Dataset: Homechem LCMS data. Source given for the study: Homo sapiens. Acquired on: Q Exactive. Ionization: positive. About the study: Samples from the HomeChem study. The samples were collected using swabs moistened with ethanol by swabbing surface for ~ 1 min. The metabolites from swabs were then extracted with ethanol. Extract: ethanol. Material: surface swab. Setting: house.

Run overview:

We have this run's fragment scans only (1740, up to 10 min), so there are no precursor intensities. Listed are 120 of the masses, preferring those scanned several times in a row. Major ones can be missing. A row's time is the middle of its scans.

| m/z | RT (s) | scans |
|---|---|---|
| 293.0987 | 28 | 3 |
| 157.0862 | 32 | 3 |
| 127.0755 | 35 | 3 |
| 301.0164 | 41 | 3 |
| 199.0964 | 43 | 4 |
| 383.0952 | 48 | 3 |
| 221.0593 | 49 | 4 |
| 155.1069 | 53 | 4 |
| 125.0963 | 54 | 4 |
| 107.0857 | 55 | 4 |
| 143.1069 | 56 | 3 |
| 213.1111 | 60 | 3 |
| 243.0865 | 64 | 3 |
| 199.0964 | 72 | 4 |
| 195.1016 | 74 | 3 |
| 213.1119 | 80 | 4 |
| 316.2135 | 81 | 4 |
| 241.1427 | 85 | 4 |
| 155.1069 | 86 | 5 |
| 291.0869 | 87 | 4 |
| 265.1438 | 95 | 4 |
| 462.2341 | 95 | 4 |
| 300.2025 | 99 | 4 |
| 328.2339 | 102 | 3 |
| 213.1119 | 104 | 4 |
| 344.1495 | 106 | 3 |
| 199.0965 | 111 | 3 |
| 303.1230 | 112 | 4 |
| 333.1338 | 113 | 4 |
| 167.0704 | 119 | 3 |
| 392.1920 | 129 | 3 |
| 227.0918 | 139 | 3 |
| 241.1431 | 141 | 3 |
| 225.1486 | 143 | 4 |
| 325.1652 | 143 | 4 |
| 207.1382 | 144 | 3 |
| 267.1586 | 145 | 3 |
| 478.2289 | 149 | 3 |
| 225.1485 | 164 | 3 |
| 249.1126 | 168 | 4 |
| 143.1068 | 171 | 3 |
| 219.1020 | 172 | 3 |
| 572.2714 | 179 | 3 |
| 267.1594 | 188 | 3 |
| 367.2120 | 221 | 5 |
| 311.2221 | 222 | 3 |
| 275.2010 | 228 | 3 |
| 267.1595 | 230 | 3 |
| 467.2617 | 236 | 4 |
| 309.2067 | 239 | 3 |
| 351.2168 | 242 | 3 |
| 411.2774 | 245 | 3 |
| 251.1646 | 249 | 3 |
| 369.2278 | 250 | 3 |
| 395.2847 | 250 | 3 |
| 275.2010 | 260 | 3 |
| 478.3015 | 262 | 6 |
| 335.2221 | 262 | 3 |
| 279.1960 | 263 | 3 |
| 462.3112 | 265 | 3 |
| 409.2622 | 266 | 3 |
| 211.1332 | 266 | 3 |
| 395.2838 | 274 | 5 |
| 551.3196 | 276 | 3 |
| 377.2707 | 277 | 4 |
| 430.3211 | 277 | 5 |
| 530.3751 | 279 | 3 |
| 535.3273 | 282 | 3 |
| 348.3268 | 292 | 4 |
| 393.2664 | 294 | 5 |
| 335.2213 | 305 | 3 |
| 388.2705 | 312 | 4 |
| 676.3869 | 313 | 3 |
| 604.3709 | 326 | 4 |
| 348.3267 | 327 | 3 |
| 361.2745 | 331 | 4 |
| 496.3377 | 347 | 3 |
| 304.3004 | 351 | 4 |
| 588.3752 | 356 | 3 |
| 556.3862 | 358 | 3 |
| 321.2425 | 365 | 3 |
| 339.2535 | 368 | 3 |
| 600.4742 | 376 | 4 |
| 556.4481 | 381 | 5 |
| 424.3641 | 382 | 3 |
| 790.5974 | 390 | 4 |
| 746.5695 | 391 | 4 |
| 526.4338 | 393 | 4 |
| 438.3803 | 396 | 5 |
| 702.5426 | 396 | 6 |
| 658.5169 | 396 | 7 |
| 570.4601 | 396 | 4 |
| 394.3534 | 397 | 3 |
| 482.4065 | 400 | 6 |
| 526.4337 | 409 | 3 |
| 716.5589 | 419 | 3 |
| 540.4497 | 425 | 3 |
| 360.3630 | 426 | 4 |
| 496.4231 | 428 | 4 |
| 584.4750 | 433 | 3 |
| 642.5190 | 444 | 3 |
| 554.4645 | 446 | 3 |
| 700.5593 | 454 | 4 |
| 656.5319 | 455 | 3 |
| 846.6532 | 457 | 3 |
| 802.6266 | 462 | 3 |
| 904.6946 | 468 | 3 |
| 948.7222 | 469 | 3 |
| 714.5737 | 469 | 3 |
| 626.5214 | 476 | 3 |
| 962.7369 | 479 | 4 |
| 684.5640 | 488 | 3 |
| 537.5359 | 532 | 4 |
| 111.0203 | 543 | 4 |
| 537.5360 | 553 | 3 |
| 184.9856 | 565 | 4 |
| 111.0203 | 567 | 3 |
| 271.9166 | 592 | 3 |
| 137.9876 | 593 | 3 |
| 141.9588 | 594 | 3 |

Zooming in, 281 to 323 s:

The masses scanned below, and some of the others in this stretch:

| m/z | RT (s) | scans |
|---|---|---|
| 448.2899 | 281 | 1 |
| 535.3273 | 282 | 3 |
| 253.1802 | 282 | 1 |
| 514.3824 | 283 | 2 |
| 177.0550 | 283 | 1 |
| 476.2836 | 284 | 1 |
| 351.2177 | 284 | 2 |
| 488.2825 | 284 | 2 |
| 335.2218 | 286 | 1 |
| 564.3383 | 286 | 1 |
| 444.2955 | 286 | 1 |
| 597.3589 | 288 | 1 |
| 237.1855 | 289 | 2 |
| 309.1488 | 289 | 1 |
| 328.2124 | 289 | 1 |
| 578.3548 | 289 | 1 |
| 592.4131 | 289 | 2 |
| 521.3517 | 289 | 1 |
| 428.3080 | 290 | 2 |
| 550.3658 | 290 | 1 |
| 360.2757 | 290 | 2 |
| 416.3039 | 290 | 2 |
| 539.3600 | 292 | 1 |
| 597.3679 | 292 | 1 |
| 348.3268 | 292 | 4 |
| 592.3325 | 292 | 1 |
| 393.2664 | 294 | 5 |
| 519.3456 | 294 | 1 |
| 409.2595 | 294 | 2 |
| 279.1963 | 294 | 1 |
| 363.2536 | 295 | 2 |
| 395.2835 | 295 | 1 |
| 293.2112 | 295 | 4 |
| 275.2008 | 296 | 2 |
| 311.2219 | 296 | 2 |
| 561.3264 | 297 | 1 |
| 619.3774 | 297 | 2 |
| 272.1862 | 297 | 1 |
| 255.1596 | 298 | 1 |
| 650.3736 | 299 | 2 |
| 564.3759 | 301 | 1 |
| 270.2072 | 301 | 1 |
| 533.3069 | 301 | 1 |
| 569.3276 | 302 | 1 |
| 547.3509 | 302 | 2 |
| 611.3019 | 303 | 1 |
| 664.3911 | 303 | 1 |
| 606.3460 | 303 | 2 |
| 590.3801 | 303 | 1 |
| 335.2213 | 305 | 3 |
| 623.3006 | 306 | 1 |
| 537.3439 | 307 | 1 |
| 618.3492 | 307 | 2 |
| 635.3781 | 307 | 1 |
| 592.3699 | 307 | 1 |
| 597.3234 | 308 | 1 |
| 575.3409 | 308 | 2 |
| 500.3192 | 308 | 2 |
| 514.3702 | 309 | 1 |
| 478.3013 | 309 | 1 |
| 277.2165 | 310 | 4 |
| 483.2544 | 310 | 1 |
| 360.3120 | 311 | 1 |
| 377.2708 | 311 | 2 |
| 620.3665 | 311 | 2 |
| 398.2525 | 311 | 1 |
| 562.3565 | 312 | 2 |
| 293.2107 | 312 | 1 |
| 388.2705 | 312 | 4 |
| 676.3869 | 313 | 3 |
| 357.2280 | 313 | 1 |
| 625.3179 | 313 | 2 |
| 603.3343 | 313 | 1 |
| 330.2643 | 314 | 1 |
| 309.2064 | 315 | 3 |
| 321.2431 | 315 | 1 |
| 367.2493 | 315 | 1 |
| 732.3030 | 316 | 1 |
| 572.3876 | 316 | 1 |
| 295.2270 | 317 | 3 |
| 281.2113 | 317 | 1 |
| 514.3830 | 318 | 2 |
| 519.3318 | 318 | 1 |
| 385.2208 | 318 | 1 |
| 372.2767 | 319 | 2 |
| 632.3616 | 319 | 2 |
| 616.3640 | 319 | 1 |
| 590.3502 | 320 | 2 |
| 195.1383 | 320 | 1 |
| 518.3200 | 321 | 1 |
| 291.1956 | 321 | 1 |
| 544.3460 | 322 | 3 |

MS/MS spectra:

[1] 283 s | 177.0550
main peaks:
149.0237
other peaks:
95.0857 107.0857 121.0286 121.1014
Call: Ion formula C10H9O3+; adduct and structure open. Estimated probability 0.96.
Ranked candidates for C10H10O4 [M+H-H2O]+:
- Monoethyl phthalate, CCOC(=O)c1ccccc1C(=O)O (0.19)
- not listed (0.81)
Annotated peaks:
- 149.0237: C8H5O3+
- 121.0286: C7H5O2+

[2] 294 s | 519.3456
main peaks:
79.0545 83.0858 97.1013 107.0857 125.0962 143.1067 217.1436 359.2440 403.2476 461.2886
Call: Small ions: 143.1067 C8H15O2+, 107.0857 C8H11+, 97.1013 C7H13+, 83.0858 C6H11+, 79.0545 C6H7+. Candidate ion formulas, none certain: C27H52O7P+, score 0.44.

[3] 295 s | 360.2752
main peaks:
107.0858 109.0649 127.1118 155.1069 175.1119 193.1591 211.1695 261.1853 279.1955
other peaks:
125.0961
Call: Formula only (level 4): ion C19H38NO5+; adduct uncertain.
Annotated peaks:
- 279.1955: C17H27O3+
- 261.1853: C17H25O2+
- 211.1695: C13H23O2+
- 193.1591: C13H21O+
- 175.1119: C12H15O+
- 155.1069: C9H15O2+
- 127.1118: C8H15O+
- 109.0649: C7H9O+
- 107.0858: C8H11+

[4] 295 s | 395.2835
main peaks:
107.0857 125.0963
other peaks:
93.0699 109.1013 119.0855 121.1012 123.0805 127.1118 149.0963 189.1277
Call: Small ions: 149.0963 C10H13O+, 127.1118 C8H15O+, 119.0855 C9H11+, 109.1013 C8H13+, 107.0857 C8H11+, 93.0699 C7H9+. Candidate ion formulas, none certain: C20H43O5S+, score 0.10.

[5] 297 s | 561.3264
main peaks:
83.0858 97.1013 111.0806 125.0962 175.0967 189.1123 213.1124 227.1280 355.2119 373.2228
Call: Tentative composition C28H49O11+.
Annotated peaks:
- 373.2228: C19H33O7+
- 355.2119: C19H31O6+
- 227.1280: C12H19O4+
- 213.1124: C11H17O4+
- 189.1123: C9H17O4+
- 175.0967: C8H15O4+
- 111.0806: C7H11O+
- 97.1013: C7H13+
- 83.0858: C6H11+

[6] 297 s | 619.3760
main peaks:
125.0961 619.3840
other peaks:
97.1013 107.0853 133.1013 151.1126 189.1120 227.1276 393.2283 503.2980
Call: Small ions: 133.1013 C10H13+, 107.0853 C8H11+, 97.1013 C7H13+.

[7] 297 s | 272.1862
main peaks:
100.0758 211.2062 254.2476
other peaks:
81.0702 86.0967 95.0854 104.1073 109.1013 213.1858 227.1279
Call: Tentative composition C14H26NO4+. Estimated probability 0.56.
Annotated peaks:
- 227.1279: C12H19O4+
- 213.1858: C13H25O2+
- 109.1013: C8H13+
- 104.1073: C5H14NO+
- 100.0758: C5H10NO+
- 95.0854: C7H11+
- 86.0967: C5H12N+
- 81.0702: C6H9+

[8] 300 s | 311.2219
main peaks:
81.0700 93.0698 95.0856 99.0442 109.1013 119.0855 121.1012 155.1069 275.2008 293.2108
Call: Ion formula C18H31O4+; adduct and structure open. Estimated probability 1.00.
Annotated peaks:
- 293.2108: C18H29O3+
- 275.2008: C18H27O2+
- 155.1069: C9H15O2+
- 119.0855: C9H11+
- 109.1013: C8H13+
- 99.0442: C5H7O2+
- 95.0856: C7H11+
- 93.0698: C7H9+
- 81.0700: C6H9+

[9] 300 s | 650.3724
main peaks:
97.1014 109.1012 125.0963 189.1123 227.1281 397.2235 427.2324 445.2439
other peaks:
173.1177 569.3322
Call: Tentative composition C31H56NO13+.
Annotated peaks:
- 569.3322: C30H49O10+
- 445.2439: C22H37O9+
- 427.2324: C22H35O8+
- 397.2235: C21H33O7+
- 227.1281: C12H19O4+
- 189.1123: C9H17O4+
- 173.1177: C9H17O3+
- 109.1012: C8H13+
- 97.1014: C7H13+

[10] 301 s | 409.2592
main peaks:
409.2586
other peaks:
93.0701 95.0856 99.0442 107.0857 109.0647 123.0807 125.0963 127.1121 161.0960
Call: Ion formula C23H37O6+; adduct and structure open. A better scan would help confirm this. Estimated probability 0.92.
Annotated peaks:
- 409.2586: C23H37O6+ (precursor)
- 161.0960: C11H13O+
- 127.1121: C8H15O+
- 109.0647: C7H9O+
- 107.0857: C8H11+
- 99.0442: C5H7O2+
- 95.0856: C7H11+
- 93.0701: C7H9+

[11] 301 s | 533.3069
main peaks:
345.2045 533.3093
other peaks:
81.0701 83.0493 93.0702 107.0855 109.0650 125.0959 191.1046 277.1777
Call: Tentative composition C28H46NaO8+. Another ion of the same compound would help confirm this. Estimated probability 0.63.
Annotated peaks:
- 533.3093: C28H46NaO8+ (precursor)
- 345.2045: C19H30NaO4+
- 277.1777: C15H26NaO3+
- 191.1046: C10H16NaO2+
- 109.0650: C7H9O+
- 107.0855: C8H11+
- 93.0702: C7H9+
- 83.0493: C5H7O+
- 81.0701: C6H9+

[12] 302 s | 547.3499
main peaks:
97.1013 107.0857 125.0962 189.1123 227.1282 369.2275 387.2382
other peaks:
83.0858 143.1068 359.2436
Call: Likely formula C28H50O10 ([M+H]+, ion C28H51O10+). Estimated probability 0.84.
Annotated peaks:
- 387.2382: C20H35O7+
- 369.2275: C20H33O6+
- 359.2436: C19H35O6+
- 227.1282: C12H19O4+
- 189.1123: C9H17O4+
- 143.1068: C8H15O2+
- 107.0857: C8H11+
- 97.1013: C7H13+
- 83.0858: C6H11+

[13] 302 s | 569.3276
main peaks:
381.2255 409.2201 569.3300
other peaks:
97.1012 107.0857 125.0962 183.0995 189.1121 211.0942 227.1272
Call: Small ions: 107.0857 C8H11+, 97.1012 C7H13+.

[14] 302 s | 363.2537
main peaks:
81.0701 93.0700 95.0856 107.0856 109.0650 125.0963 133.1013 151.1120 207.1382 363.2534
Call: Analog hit: Grindelic acid | CC1=CCC2C(C)(C)CCCC2(C)C12CCC(C)(CC(=O)O)O2 | [M+H]+ | delta +42.0106 | +C2H2O. 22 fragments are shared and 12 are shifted. That gives C22H34O4 ([M+H]+). The link is tentative.
Annotated peaks:
- 363.2534: C22H35O4+ (precursor)
- 151.1120: C10H15O+
- 133.1013: C10H13+
- 109.0650: C7H9O+
- 107.0856: C8H11+
- 95.0856: C7H11+
- 93.0700: C7H9+
- 81.0701: C6H9+

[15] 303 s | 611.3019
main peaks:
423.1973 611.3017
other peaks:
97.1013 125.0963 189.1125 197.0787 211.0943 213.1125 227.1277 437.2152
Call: Tentative composition C29H48NaO12+. Estimated probability 0.88.
Annotated peaks:
- 611.3017: C29H48NaO12+ (precursor)
- 437.2152: C21H34NaO8+
- 227.1277: C12H19O4+
- 213.1125: C11H17O4+
- 211.0943: C9H16NaO4+
- 197.0787: C8H14NaO4+
- 189.1125: C9H17O4+
- 97.1013: C7H13+

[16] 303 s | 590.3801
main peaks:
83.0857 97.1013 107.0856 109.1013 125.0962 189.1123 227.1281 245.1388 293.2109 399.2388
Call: Small ions: 109.1013 C8H13+, 107.0856 C8H11+, 97.1013 C7H13+, 83.0857 C6H11+.

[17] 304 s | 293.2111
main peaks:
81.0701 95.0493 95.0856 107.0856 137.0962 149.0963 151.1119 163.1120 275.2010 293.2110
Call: Ion formula C18H29O3+; adduct and structure open. Estimated probability 1.00. Likely class: Fatty Acyls.
Annotated peaks:
- 293.2110: C18H29O3+ (precursor)
- 275.2010: C18H27O2+
- 163.1120: C11H15O+
- 151.1119: C10H15O+
- 149.0963: C10H13O+
- 137.0962: C9H13O+
- 107.0856: C8H11+
- 95.0856: C7H11+
- 95.0493: C6H7O+
- 81.0701: C6H9+

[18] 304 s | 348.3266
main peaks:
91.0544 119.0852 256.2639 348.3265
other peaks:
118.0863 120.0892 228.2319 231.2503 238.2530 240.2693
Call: Ion formula C23H42NO+; adduct and structure open. Estimated probability 0.99. Likely class: Benzene and substituted derivatives.
Annotated peaks:
- 348.3265: C23H42NO+ (precursor)
- 256.2639: C16H34NO+
- 240.2693: C16H34N+
- 238.2530: C16H32N+
- 228.2319: C14H30NO+
- 119.0852: C9H11+
- 91.0544: C7H7+

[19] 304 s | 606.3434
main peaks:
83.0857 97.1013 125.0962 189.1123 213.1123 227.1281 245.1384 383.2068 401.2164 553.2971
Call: Candidate ion formulas, none certain: C36H48NO7+, score 0.60. Under C36H48NO7+: fragments: 553.2971 C36H41O5+, 383.2068 C20H31O7+, 245.1384 C12H21O5+, 227.1281 C12H19O4+, 213.1123 C11H17O4+, 189.1123 C9H17O4+, 97.1013 C7H13+, 83.0857 C6H11+.

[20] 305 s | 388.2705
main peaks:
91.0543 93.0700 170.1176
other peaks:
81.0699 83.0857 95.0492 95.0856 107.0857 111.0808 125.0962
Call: Tentative composition C20H38NO6+. A better scan would help confirm this. Estimated probability 0.71.
Annotated peaks:
- 170.1176: C9H16NO2+
- 111.0808: C7H11O+
- 107.0857: C8H11+
- 95.0856: C7H11+
- 95.0492: C6H7O+
- 93.0700: C7H9+
- 91.0543: C7H7+
- 83.0857: C6H11+
- 81.0699: C6H9+

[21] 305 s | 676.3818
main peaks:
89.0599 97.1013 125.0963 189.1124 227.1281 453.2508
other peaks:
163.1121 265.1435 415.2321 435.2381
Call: Small ions: 163.1121 C11H15O+, 97.1013 C7H13+, 89.0599 C4H9O2+. Candidate ion formulas, none certain: C35H54N3O10+, score 0.17.

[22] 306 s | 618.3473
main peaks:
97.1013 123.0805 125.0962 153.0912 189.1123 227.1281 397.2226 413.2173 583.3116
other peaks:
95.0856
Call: Small ions: 97.1013 C7H13+, 95.0856 C7H11+. Candidate ion formulas, none certain: C30H52NO12+, score 0.19.

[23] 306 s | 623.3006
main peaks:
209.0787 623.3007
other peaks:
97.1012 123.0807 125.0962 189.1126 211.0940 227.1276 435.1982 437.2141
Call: Small ions: 97.1012 C7H13+.

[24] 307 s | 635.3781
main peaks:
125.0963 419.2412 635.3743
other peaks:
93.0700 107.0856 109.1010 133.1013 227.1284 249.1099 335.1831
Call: Tentative composition C30H60KO11+. Another ion of the same compound would help confirm this. Estimated probability 0.55.
Annotated peaks:
- 635.3743: C30H60KO11+ (precursor)
- 419.2412: C19H40KO7+
- 227.1284: C12H19O4+
- 133.1013: C10H13+
- 109.1010: C8H13+
- 107.0856: C8H11+
- 93.0700: C7H9+

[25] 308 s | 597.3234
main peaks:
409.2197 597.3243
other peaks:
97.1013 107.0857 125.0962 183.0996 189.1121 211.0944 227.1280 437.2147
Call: Tentative composition C29H50NaO11+.
Annotated peaks:
- 597.3243: C29H50NaO11+ (precursor)
- 437.2147: C21H34NaO8+
- 409.2197: C20H34NaO7+
- 227.1280: C12H19O4+
- 211.0944: C9H16NaO4+
- 189.1121: C9H17O4+
- 183.0996: C8H16NaO3+
- 107.0857: C8H11+
- 97.1013: C7H13+

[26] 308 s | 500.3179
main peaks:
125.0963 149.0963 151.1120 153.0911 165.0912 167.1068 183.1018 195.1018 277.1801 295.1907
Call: Small ions: 151.1120 C10H15O+, 149.0963 C10H13O+.

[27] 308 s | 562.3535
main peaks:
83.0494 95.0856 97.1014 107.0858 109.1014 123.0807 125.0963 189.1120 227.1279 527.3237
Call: Candidate ion formulas, none certain: C35H48NO5+, score 0.79. Under C35H48NO5+: assigned product ions: 227.1279 C12H19O4+, 189.1120 C9H17O4+, 109.1014 C8H13+, 107.0858 C8H11+, 97.1014 C7H13+, 95.0856 C7H11+, 83.0494 C5H7O+.

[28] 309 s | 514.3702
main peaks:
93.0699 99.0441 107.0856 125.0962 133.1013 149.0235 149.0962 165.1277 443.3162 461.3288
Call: Small ions: 165.1277 C11H17O+, 149.0962 C10H13O+, 133.1013 C10H13+, 107.0856 C8H11+, 99.0441 C5H7O2+, 93.0699 C7H9+. Candidate ion formulas, none certain: C35H48NO2+, score 0.08.

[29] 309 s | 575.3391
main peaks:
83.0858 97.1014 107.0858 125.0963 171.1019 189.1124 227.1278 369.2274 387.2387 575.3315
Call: Candidate ion formulas, none certain: C36H47O6+, score 0.59. Under C36H47O6+: assigned product ions: 369.2274 C20H33O6+, 227.1278 C12H19O4+, 189.1124 C9H17O4+, 171.1019 C9H15O3+, 107.0858 C8H11+, 97.1014 C7H13+, 83.0858 C6H11+.

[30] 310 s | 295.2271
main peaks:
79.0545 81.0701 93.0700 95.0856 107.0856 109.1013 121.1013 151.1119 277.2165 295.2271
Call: Ion formula C18H31O3+; adduct and structure open. Estimated probability 1.00.
Annotated peaks:
- 295.2271: C18H31O3+ (precursor)
- 277.2165: C18H29O2+
- 151.1119: C10H15O+
- 109.1013: C8H13+
- 107.0856: C8H11+
- 95.0856: C7H11+
- 93.0700: C7H9+
- 81.0701: C6H9+
- 79.0545: C6H7+

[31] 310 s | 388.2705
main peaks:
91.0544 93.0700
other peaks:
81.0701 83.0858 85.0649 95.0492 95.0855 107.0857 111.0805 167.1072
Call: Ion formula C20H38NO6+; adduct and structure open. Estimated probability 0.91.
Annotated peaks:
- 167.1072: C10H15O2+
- 111.0805: C7H11O+
- 107.0857: C8H11+
- 95.0855: C7H11+
- 95.0492: C6H7O+
- 93.0700: C7H9+
- 91.0544: C7H7+
- 85.0649: C5H9O+
- 83.0858: C6H11+
- 81.0701: C6H9+

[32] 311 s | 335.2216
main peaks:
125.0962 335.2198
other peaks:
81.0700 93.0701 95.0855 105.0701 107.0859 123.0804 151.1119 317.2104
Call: Level 3: related to the [M+H]+ ion of 6-Oxocativic acid, CC1=CC(=O)C2C(C)(C)CCCC2(C)C1CCC(C)CC(=O)O, with +O -H2 (+13.9793 Da). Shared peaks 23, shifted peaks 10. Likely C20H30O4, observed as [M+H]+. The link is tentative.
Annotated peaks:
- 335.2198: C20H31O4+ (precursor)
- 317.2104: C20H29O3+
- 151.1119: C10H15O+
- 107.0859: C8H11+
- 105.0701: C8H9+
- 95.0855: C7H11+
- 93.0701: C7H9+
- 81.0700: C6H9+

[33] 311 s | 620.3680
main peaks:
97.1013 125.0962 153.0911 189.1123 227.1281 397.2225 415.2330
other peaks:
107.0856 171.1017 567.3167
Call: Tentative composition C30H54NO12+.
Annotated peaks:
- 567.3167: C30H47O10+
- 415.2330: C21H35O8+
- 397.2225: C21H33O7+
- 227.1281: C12H19O4+
- 189.1123: C9H17O4+
- 171.1017: C9H15O3+
- 153.0911: C9H13O2+
- 107.0856: C8H11+
- 97.1013: C7H13+

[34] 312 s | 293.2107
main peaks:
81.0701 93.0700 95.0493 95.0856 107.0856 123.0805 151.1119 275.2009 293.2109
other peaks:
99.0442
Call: Ion formula C18H29O3+; adduct and structure open. Estimated probability 1.00.
Annotated peaks:
- 293.2109: C18H29O3+ (precursor)
- 275.2009: C18H27O2+
- 151.1119: C10H15O+
- 107.0856: C8H11+
- 99.0442: C5H7O2+
- 95.0856: C7H11+
- 95.0493: C6H7O+
- 93.0700: C7H9+
- 81.0701: C6H9+

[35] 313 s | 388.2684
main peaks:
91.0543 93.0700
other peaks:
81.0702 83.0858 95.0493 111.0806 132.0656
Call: Ion formula C20H38NO6+; adduct and structure open. Estimated probability 0.91.
Annotated peaks:
- 111.0806: C7H11O+
- 95.0493: C6H7O+
- 93.0700: C7H9+
- 91.0543: C7H7+
- 83.0858: C6H11+
- 81.0702: C6H9+

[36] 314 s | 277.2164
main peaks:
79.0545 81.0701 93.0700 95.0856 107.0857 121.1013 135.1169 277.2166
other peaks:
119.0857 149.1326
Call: Ion formula C18H29O2+; adduct and structure open. Estimated probability 1.00.
Annotated peaks:
- 277.2166: C18H29O2+ (precursor)
- 149.1326: C11H17+
- 135.1169: C10H15+
- 119.0857: C9H11+
- 107.0857: C8H11+
- 95.0856: C7H11+
- 93.0700: C7H9+
- 81.0701: C6H9+
- 79.0545: C6H7+

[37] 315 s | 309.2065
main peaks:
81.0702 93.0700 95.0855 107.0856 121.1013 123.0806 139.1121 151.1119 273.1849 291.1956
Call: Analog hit: FA 18:2;O3 | [M+H-2H2O]+ | delta +15.9949 | +O. 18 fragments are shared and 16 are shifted. Ion formula C18H29O4+. Suggests an extra oxygen (hydroxylated or oxidized form). The link is tentative.
Annotated peaks:
- 291.1956: C18H27O3+
- 273.1849: C18H25O2+
- 151.1119: C10H15O+
- 139.1121: C9H15O+
- 107.0856: C8H11+
- 95.0855: C7H11+
- 93.0700: C7H9+
- 81.0702: C6H9+

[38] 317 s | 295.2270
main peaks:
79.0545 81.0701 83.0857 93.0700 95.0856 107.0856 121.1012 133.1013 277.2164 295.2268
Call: Ion formula C18H31O3+; adduct and structure open. Estimated probability 1.00.
Annotated peaks:
- 295.2268: C18H31O3+ (precursor)
- 277.2164: C18H29O2+
- 133.1013: C10H13+
- 107.0856: C8H11+
- 95.0856: C7H11+
- 93.0700: C7H9+
- 83.0857: C6H11+
- 81.0701: C6H9+
- 79.0545: C6H7+

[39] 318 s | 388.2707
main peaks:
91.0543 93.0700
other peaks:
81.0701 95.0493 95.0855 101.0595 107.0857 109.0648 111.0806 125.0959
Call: Ion formula C20H38NO6+; adduct and structure open. Estimated probability 0.91.
Annotated peaks:
- 111.0806: C7H11O+
- 109.0648: C7H9O+
- 107.0857: C8H11+
- 101.0595: C5H9O2+
- 95.0855: C7H11+
- 95.0493: C6H7O+
- 93.0700: C7H9+
- 91.0543: C7H7+
- 81.0701: C6H9+

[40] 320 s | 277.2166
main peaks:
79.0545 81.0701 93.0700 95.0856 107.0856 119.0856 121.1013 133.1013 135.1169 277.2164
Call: Ion formula C18H29O2+; adduct and structure open. Estimated probability 1.00.
Annotated peaks:
- 277.2164: C18H29O2+ (precursor)
- 135.1169: C10H15+
- 133.1013: C10H13+
- 119.0856: C9H11+
- 107.0856: C8H11+
- 95.0856: C7H11+
- 93.0700: C7H9+
- 81.0701: C6H9+
- 79.0545: C6H7+

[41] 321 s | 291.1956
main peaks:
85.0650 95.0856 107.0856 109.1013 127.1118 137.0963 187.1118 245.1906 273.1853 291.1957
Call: Ion formula C18H27O3+; adduct and structure open. Estimated probability 1.00.
Annotated peaks:
- 291.1957: C18H27O3+ (precursor)
- 273.1853: C18H25O2+
- 245.1906: C17H25O+
- 187.1118: C13H15O+
- 137.0963: C9H13O+
- 127.1118: C8H15O+
- 109.1013: C8H13+
- 107.0856: C8H11+
- 95.0856: C7H11+
- 85.0650: C5H9O+

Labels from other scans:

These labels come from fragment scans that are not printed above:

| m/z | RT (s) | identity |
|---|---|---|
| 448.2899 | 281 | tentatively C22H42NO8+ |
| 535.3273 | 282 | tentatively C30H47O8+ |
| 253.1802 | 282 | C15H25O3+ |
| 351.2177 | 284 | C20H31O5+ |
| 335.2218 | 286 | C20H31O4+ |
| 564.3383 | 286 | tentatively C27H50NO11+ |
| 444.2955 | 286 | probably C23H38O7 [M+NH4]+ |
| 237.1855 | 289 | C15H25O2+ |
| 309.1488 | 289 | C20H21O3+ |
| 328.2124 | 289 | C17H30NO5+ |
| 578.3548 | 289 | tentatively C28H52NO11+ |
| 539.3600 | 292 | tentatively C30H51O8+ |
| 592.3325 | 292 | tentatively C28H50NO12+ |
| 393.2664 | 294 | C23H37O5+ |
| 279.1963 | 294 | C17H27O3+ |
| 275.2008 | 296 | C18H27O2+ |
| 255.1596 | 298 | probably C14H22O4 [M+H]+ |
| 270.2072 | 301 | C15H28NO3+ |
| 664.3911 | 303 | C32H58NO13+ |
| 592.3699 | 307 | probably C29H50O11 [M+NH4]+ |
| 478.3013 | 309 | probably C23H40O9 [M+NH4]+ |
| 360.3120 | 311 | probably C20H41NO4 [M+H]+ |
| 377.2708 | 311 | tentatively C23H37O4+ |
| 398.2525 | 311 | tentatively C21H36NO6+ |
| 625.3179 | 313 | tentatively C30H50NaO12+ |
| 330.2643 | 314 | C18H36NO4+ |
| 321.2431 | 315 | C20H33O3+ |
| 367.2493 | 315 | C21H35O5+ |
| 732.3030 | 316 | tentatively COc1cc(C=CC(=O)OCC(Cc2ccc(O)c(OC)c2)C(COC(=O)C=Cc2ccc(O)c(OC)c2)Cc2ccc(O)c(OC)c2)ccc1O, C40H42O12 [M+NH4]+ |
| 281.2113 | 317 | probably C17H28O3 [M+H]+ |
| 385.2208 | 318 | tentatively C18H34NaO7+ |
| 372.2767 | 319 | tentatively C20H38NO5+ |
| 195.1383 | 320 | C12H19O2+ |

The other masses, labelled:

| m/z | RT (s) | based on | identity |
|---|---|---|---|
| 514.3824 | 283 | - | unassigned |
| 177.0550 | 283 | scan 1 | C10H9O3+ |
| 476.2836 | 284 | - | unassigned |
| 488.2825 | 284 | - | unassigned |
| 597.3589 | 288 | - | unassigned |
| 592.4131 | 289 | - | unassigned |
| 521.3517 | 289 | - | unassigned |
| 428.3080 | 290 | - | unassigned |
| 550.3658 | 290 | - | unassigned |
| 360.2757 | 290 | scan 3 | C19H38NO5+ |
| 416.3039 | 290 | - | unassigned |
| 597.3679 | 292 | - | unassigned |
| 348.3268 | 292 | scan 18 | C23H42NO+ |
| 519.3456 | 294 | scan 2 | unassigned |
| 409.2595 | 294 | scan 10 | probably C23H37O6+ |
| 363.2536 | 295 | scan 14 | probably C22H34O4 [M+H]+ |
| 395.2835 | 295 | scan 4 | unassigned |
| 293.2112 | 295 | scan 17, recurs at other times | C18H29O3+ (perhaps background, or a peak's tail) |
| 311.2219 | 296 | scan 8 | C18H31O4+ |
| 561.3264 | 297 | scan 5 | tentatively C28H49O11+ |
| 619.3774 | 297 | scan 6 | unassigned |
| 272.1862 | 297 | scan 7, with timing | probably [M+NH4]+ of the molecule that gives 255.1596 (C14H22O4) |
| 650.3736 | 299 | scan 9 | tentatively C31H56NO13+ |
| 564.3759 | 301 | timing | probably [M+NH4]+ of the molecule that gives 547.3509 (C28H50O10) |
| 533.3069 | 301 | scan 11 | tentatively C28H46NaO8+ |
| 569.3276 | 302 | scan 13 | unassigned |
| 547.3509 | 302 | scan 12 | probably C28H50O10 [M+H]+ |
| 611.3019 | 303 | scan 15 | tentatively C29H48NaO12+ |
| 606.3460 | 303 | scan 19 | unassigned |
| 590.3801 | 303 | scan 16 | unassigned |
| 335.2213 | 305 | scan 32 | probably C20H30O4 [M+H]+ |
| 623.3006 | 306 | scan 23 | unassigned |
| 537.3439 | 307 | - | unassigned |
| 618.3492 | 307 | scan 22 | unassigned |
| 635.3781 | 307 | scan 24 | tentatively C30H60KO11+ |
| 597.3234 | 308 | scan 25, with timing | probably [M+Na]+ of the molecule that gives 592.3699 (C29H50O11) |
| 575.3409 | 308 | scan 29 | unassigned |
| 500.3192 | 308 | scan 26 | unassigned |
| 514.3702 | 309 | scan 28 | unassigned |
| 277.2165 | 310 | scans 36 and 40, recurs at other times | C18H29O2+ (perhaps background, or a peak's tail) |
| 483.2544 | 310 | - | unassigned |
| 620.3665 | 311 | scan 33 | tentatively C30H54NO12+ |
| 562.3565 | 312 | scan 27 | unassigned |
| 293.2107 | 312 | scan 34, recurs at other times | C18H29O3+ (perhaps background, or a peak's tail) |
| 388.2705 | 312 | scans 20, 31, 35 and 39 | tentatively C20H38NO6+ |
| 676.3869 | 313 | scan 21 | unassigned |
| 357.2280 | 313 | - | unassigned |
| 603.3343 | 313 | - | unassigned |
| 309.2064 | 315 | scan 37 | C18H29O4+ |
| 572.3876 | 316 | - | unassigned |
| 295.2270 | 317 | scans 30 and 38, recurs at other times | C18H31O3+ (perhaps background, or a peak's tail) |
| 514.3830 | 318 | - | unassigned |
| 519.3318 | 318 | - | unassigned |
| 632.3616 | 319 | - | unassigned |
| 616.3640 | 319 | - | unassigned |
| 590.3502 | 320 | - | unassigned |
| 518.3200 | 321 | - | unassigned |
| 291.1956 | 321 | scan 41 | C18H27O3+ |
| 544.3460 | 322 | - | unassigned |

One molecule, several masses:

- At 298 s, 2 masses probably come from one molecule, C14H22O4: 255.1596 [M+H]+ and 272.1862 [M+NH4]+.
- At 302 s, 2 masses probably come from one molecule, C28H50O10: 547.3509 [M+H]+ and 564.3759 [M+NH4]+.
- At 307 s, 2 masses probably come from one molecule, C29H50O11: 592.3699 [M+NH4]+ and 597.3234 [M+Na]+.